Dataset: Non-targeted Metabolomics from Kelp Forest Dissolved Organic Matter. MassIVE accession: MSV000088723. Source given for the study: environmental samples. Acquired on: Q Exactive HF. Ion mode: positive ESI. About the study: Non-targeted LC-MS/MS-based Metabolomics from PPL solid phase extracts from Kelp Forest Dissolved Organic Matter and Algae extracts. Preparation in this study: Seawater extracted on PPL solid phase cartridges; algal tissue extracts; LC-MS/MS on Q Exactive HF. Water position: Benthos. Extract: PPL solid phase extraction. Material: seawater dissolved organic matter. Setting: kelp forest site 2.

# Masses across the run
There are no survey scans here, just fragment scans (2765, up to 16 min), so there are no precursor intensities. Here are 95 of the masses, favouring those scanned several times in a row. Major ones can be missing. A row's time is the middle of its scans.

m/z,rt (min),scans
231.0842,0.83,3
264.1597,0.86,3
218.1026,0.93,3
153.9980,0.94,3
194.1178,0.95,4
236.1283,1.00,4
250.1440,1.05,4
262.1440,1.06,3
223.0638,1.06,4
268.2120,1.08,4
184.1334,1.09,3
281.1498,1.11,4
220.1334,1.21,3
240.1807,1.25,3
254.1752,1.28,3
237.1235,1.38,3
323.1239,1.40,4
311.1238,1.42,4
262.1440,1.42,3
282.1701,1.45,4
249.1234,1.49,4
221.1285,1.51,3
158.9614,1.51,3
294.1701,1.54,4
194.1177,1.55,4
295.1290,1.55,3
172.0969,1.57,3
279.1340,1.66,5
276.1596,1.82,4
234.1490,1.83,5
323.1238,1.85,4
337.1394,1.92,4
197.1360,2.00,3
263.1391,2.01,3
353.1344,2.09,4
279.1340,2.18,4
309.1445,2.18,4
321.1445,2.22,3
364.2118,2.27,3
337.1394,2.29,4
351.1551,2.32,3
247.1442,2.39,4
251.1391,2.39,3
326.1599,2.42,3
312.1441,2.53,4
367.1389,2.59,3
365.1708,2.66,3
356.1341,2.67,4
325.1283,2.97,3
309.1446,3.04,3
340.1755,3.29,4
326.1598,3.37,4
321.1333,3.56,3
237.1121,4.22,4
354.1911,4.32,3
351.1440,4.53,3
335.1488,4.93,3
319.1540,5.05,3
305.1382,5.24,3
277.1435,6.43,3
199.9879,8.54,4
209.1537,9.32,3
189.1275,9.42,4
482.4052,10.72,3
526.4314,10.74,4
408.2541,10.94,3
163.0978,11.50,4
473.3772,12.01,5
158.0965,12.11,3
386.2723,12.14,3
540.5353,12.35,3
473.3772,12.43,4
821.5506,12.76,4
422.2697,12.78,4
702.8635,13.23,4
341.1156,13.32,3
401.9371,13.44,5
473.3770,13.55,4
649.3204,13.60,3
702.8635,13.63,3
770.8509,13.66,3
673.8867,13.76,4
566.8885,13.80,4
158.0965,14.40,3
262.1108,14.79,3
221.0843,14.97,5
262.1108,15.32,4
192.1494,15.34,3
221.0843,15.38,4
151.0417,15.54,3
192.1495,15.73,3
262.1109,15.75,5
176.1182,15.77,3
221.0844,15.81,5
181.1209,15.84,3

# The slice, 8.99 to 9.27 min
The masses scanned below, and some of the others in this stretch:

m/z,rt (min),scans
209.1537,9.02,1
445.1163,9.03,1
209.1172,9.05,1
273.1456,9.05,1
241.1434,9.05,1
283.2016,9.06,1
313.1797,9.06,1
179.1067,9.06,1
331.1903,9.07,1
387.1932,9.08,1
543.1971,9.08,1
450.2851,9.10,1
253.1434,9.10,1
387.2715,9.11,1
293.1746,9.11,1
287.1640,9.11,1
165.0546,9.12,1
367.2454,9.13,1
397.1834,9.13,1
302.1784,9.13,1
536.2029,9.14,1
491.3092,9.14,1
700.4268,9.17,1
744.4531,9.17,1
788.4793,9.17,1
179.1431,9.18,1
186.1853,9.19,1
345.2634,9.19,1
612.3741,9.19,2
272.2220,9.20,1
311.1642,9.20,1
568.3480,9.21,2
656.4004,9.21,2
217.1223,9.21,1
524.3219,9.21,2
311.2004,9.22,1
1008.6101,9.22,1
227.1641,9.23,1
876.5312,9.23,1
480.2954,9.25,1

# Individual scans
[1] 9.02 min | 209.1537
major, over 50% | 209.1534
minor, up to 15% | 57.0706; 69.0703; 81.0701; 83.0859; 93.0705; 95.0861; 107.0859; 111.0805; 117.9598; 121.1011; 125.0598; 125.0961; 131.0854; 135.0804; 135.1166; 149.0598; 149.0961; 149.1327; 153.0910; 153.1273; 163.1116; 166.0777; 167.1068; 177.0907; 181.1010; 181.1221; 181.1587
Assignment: The ion is C13H21O2+.
Fragment ions:
m/z 209.1534 precursor
m/z 181.1587 C12H21O+
m/z 181.1221 C11H17O2+
m/z 167.1068 C10H15O2+
m/z 163.1116 C11H15O+
m/z 153.1273 C10H17O+
m/z 153.0910 C9H13O2+
m/z 149.1327 C11H17+
m/z 149.0961 C10H13O+
m/z 135.1166 C10H15+
m/z 135.0804 C9H11O+
m/z 131.0854 C10H11+
m/z 125.0961 C8H13O+
m/z 125.0598 C7H9O2+
m/z 121.1011 C9H13+
m/z 111.0805 C7H11O+
m/z 107.0859 C8H11+
m/z 95.0861 C7H11+
m/z 93.0705 C7H9+
m/z 83.0859 C6H11+
m/z 81.0701 C6H9+
m/z 69.0703 C5H9+
m/z 57.0706 C4H9+

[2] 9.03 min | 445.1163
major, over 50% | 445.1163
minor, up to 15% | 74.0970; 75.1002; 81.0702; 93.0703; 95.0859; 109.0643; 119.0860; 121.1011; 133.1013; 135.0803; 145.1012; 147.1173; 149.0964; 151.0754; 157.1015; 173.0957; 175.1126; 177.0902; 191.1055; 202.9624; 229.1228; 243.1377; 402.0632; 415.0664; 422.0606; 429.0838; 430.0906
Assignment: Fragments with one fitting formula: 157.1015 C12H13+, 149.0964 C10H13O+, 147.1173 C11H15+, 145.1012 C11H13+, 133.1013 C10H13+, 121.1011 C9H13+, 119.0860 C9H11+, 95.0859 C7H11+, 93.0703 C7H9+, 81.0702 C6H9+, 74.0970 C4H12N+. No formula scored well. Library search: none.

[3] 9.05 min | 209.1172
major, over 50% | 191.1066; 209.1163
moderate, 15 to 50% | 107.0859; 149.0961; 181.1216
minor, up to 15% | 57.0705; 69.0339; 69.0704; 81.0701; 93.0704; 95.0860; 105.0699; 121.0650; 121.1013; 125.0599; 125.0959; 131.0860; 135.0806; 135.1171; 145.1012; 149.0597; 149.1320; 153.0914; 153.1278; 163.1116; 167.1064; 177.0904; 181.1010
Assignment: Losses from the precursor: H2O to 191.1066, CO to 181.1216, CH2O2 to 163.1116, C2H4O2 to 149.0961. Fragments with one fitting formula: 153.1278 C10H17O+, 153.0914 C9H13O2+, 149.0961 C10H13O+, 145.1012 C11H13+, 135.1171 C10H15+, 135.0806 C9H11O+, 131.0860 C10H11+, 125.0599 C7H9O2+, 121.1013 C9H13+, 121.0650 C8H9O+, 107.0859 C8H11+, 105.0699 C8H9+, 95.0860 C7H11+, 93.0704 C7H9+, 81.0701 C6H9+, 69.0704 C5H9+, 69.0339 C4H5O+. No formula scored well. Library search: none.

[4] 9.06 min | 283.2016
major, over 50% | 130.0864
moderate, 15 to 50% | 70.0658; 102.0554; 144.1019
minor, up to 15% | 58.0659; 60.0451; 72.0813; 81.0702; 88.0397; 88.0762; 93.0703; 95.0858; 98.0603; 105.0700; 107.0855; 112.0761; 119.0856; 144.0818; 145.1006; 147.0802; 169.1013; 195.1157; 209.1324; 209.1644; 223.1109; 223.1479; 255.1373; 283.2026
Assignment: Ion formula probably C15H27N2O3+.
Fragment ions:
m/z 283.2026 precursor
m/z 145.1006 C11H13+
m/z 144.1019 C7H14NO2+
m/z 144.0818 C10H10N+
m/z 130.0864 C6H12NO2+
m/z 112.0761 C6H10NO+
m/z 102.0554 C4H8NO2+
m/z 98.0603 C5H8NO+
m/z 95.0858 C7H11+
m/z 93.0703 C7H9+
m/z 70.0658 C4H8N+
m/z 60.0451 C2H6NO+
m/z 58.0659 C3H8N+

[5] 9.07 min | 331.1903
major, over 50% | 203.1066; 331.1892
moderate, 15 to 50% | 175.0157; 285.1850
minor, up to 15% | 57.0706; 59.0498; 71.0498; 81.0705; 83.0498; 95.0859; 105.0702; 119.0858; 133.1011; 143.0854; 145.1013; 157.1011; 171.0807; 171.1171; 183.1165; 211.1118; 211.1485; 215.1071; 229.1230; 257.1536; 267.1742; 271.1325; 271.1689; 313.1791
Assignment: Losses from the precursor: CH2O2 to 285.1850, C2H4O2 to 271.1689. Fragments with one fitting formula: 171.1171 C13H15+, 145.1013 C11H13+, 143.0854 C11H11+, 133.1011 C10H13+, 119.0858 C9H11+, 105.0702 C8H9+, 95.0859 C7H11+, 83.0498 C5H7O+, 81.0705 C6H9+. No formula scored well. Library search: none.

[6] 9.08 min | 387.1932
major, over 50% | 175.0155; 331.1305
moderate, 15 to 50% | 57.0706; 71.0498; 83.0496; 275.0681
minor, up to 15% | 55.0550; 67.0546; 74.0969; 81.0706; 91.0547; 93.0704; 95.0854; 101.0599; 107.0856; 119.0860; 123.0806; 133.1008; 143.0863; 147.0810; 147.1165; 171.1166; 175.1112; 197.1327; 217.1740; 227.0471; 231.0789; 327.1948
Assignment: Ion formula probably C21H27N2O5+.
Fragment ions:
m/z 331.1305 C17H19N2O5+
m/z 101.0599 C5H9O2+
m/z 91.0547 C7H7+
m/z 83.0496 C5H7O+
m/z 74.0969 C4H12N+
m/z 71.0498 C4H7O+
m/z 57.0706 C4H9+
m/z 55.0550 C4H7+

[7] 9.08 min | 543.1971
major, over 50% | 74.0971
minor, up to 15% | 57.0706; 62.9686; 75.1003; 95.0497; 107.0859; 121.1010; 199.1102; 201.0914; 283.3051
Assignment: Fragments with one fitting formula: 107.0859 C8H11+, 95.0497 C6H7O+, 74.0971 C4H12N+. No formula scored well. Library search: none.

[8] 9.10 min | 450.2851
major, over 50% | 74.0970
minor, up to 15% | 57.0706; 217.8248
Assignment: Fragments with one fitting formula: 74.0970 C4H12N+. Candidate ion formulas, none certain: C25H40NO6+, score 0.42. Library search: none.

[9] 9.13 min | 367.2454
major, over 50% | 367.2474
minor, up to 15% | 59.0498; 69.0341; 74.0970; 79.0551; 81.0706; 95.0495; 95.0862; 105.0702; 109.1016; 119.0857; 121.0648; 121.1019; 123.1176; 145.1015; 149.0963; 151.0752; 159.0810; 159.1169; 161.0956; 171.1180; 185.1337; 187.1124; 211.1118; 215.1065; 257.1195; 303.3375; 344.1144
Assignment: Fragments with one fitting formula: 159.1169 C12H15+, 149.0963 C10H13O+, 145.1015 C11H13+, 123.1176 C9H15+, 121.1019 C9H13+, 121.0648 C8H9O+, 119.0857 C9H11+, 109.1016 C8H13+, 105.0702 C8H9+, 95.0862 C7H11+, 95.0495 C6H7O+, 74.0970 C4H12N+, 69.0341 C4H5O+. No formula scored well. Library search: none.

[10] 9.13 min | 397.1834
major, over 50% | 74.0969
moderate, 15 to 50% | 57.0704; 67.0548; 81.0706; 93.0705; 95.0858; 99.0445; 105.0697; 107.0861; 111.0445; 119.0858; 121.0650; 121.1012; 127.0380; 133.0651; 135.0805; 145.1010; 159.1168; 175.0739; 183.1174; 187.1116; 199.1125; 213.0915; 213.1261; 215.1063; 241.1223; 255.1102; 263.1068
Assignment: Fragments with one fitting formula: 159.1168 C12H15+, 135.0805 C9H11O+, 121.1012 C9H13+, 121.0650 C8H9O+, 119.0858 C9H11+, 111.0445 C6H7O2+, 107.0861 C8H11+, 105.0697 C8H9+, 99.0445 C5H7O2+, 95.0858 C7H11+, 93.0705 C7H9+, 74.0969 C4H12N+, 67.0548 C5H7+, 57.0704 C4H9+. No formula scored well. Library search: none.

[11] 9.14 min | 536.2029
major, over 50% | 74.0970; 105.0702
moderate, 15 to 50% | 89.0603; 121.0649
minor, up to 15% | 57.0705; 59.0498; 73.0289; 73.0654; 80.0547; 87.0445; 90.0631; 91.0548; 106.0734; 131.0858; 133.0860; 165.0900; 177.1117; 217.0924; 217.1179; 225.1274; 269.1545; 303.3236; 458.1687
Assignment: Fragments with one fitting formula: 133.0860 C6H13O3+, 131.0858 C10H11+, 121.0649 C8H9O+, 105.0702 C8H9+, 89.0603 C4H9O2+, 87.0445 C4H7O2+, 74.0970 C4H12N+, 57.0705 C4H9+. Candidate ion formulas, none certain: C28H30N3O8+, score 0.44. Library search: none.

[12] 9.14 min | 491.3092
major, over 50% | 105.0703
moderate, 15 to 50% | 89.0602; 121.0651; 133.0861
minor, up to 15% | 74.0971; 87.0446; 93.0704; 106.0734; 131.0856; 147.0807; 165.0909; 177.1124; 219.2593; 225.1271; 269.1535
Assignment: Fragments with one fitting formula: 133.0861 C6H13O3+, 121.0651 C8H9O+, 105.0703 C8H9+, 89.0602 C4H9O2+, 87.0446 C4H7O2+, 74.0971 C4H12N+. No formula scored well. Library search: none.

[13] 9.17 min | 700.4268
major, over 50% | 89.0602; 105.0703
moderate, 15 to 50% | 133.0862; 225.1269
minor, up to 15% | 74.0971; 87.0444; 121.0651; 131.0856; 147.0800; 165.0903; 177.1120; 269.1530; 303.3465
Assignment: Likely formula C36H58O12 ([M+NH4]+, ion C36H62NO12+).
Fragment ions:
m/z 177.1120 C8H17O4+
m/z 133.0862 C6H13O3+
m/z 131.0856 C10H11+
m/z 121.0651 C8H9O+
m/z 105.0703 C8H9+
m/z 89.0602 C4H9O2+
m/z 87.0444 C4H7O2+
Possible structures for C36H58O12 [M+NH4]+ (probability):
CC(c1ccccc1)c1ccc(OCCOCCOCCOCCOCCOCCOCCOCCOCCOCCOCCO)cc1 (in silico), p=0.09
OCCOCCOCCOCCOCCOCCOCCOCCOCCOCCOCCOc1ccc(CCc2ccccc2)cc1 (in silico), p=0.04
not listed, p=0.87

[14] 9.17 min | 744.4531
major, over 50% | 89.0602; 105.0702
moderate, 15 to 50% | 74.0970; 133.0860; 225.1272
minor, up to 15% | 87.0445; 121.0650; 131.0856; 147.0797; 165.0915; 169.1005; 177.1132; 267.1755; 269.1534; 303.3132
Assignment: Likely formula C38H62O13 ([M+NH4]+, ion C38H66NO13+).
Fragment ions:
m/z 269.1534 C18H21O2+
m/z 225.1272 C16H17O+
m/z 165.0915 C10H13O2+
m/z 133.0860 C6H13O3+
m/z 131.0856 C10H11+
m/z 121.0650 C8H9O+
m/z 105.0702 C8H9+
m/z 89.0602 C4H9O2+
m/z 87.0445 C4H7O2+
Possible structures for C38H62O13 [M+NH4]+ (probability):
CC(c1ccccc1)c1ccc(OCCOCCOCCOCCOCCOCCOCCOCCOCCOCCOCCOCCO)cc1 (in silico), p=0.13
OCCOCCOCCOCCOCCOCCOCCOCCOCCOCCOCCOCCOc1ccc(CCc2ccccc2)cc1 (in silico), p=0.04
not listed, p=0.83

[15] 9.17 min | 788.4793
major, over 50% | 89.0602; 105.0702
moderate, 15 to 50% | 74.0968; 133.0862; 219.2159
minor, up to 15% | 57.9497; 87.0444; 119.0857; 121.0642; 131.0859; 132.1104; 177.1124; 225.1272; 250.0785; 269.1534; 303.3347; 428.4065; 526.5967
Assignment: Likely formula C40H66O14 ([M+NH4]+, ion C40H70NO14+).
Fragment ions:
m/z 269.1534 C18H21O2+
m/z 225.1272 C16H17O+
m/z 177.1124 C8H17O4+
m/z 133.0862 C6H13O3+
m/z 131.0859 C10H11+
m/z 121.0642 C8H9O+
m/z 119.0857 C9H11+
m/z 105.0702 C8H9+
m/z 89.0602 C4H9O2+
m/z 87.0444 C4H7O2+

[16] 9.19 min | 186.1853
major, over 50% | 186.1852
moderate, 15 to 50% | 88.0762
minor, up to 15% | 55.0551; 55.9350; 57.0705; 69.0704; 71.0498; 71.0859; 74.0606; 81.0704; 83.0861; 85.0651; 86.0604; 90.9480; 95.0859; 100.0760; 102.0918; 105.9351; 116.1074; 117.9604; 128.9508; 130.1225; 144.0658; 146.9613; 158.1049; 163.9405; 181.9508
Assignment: [M+H]+ of C11H23NO; probably undecanamide, CCCCCCCCCCC(N)=O or a near isomer.
Fragment ions:
m/z 186.1852 precursor
m/z 116.1074 C6H14NO+
m/z 102.0918 C5H12NO+
m/z 95.0859 C7H11+
m/z 88.0762 C4H10NO+
m/z 86.0604 C4H8NO+
m/z 83.0861 C6H11+
m/z 74.0606 C3H8NO+
m/z 71.0859 C5H11+
m/z 71.0498 C4H7O+
m/z 69.0704 C5H9+
m/z 57.0705 C4H9+

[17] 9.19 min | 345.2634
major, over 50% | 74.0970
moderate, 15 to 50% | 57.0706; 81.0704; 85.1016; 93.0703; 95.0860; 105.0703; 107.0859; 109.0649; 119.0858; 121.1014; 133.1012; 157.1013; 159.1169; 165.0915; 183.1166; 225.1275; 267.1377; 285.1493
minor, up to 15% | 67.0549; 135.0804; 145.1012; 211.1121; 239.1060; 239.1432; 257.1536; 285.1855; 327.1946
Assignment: Ion formula probably C19H37O5+. Another ion of the same compound would help confirm this.
Fragment ions:
m/z 183.1166 C14H15+
m/z 165.0915 C10H13O2+
m/z 159.1169 C12H15+
m/z 157.1013 C12H13+
m/z 145.1012 C11H13+
m/z 135.0804 C9H11O+
m/z 133.1012 C10H13+
m/z 121.1014 C9H13+
m/z 119.0858 C9H11+
m/z 109.0649 C7H9O+
m/z 107.0859 C8H11+
m/z 105.0703 C8H9+
m/z 95.0860 C7H11+
m/z 93.0703 C7H9+
m/z 85.1016 C6H13+
m/z 81.0704 C6H9+
m/z 67.0549 C5H7+
m/z 57.0706 C4H9+

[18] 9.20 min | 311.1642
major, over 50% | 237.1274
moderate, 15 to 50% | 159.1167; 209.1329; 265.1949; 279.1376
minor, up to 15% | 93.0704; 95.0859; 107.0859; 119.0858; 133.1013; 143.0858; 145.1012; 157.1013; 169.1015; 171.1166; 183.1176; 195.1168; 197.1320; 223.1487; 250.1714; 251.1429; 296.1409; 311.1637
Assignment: The ion is C20H23O3+.
Fragment ions:
m/z 311.1637 precursor
m/z 251.1429 C18H19O+
m/z 237.1274 C17H17O+
m/z 223.1487 C17H19+
m/z 209.1329 C16H17+
m/z 195.1168 C15H15+
m/z 183.1176 C14H15+
m/z 171.1166 C13H15+
m/z 159.1167 C12H15+
m/z 157.1013 C12H13+
m/z 145.1012 C11H13+
m/z 107.0859 C8H11+
m/z 95.0859 C7H11+
m/z 93.0704 C7H9+

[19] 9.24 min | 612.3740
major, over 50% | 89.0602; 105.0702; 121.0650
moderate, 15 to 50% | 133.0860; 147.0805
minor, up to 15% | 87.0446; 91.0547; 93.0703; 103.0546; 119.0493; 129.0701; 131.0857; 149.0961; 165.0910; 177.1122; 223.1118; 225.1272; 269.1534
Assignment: Likely formula C32H50O10 ([M+NH4]+, ion C32H54NO10+).
Fragment ions:
m/z 269.1534 C18H21O2+
m/z 225.1272 C16H17O+
m/z 223.1118 C16H15O+
m/z 177.1122 C8H17O4+
m/z 165.0910 C10H13O2+
m/z 149.0961 C10H13O+
m/z 147.0805 C10H11O+
m/z 133.0860 C6H13O3+
m/z 131.0857 C10H11+
m/z 121.0650 C8H9O+
m/z 119.0493 C8H7O+
m/z 105.0702 C8H9+
m/z 93.0703 C7H9+
m/z 91.0547 C7H7+
m/z 89.0602 C4H9O2+
m/z 87.0446 C4H7O2+
Possible structures for C32H50O10 [M+NH4]+ (probability):
CC(c1ccccc1)c1ccc(OCCOCCOCCOCCOCCOCCOCCOCCOCCO)cc1 (in silico), p=0.09
OCCOCCOCCOCCOCCOCCOCCOCCOCCOc1ccccc1CCc1ccccc1 (in silico), p=0.03
not listed, p=0.88

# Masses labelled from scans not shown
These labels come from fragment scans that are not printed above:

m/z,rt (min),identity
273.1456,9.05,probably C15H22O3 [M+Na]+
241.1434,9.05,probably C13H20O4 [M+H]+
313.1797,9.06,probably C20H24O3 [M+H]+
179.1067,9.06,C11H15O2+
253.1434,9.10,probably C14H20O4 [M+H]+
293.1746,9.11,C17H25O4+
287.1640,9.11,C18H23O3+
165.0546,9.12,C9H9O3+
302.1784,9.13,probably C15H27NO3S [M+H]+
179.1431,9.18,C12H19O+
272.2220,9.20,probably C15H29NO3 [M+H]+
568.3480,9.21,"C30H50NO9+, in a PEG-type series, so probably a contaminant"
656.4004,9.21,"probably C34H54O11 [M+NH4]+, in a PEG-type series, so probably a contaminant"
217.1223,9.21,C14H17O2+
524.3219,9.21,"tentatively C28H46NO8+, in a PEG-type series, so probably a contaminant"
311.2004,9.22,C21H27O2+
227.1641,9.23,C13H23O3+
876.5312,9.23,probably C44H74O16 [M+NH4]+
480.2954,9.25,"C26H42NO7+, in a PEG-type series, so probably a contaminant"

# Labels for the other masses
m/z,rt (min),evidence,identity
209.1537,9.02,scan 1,C13H21O2+
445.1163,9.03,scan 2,unknown
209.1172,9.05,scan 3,unknown
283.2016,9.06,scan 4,tentatively C15H27N2O3+
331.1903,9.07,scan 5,unknown
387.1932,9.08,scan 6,tentatively C21H27N2O5+
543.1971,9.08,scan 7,unknown
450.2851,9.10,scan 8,unknown
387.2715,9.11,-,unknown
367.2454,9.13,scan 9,unknown
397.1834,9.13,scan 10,unknown
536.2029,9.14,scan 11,unknown
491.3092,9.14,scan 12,unknown
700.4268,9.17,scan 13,"probably C36H58O12 [M+NH4]+, in a PEG-type series, so probably a contaminant"
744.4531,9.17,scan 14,"probably C38H62O13 [M+NH4]+, in a PEG-type series, so probably a contaminant"
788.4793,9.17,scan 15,"probably C40H66O14 [M+NH4]+, in a PEG-type series, so probably a contaminant"
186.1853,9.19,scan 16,"likely undecanamide or an isomer, C11H23NO [M+H]+"
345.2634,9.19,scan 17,tentatively C19H37O5+
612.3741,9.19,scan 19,"probably C32H50O10 [M+NH4]+, in a PEG-type series, so probably a contaminant"
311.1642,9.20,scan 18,C20H23O3+
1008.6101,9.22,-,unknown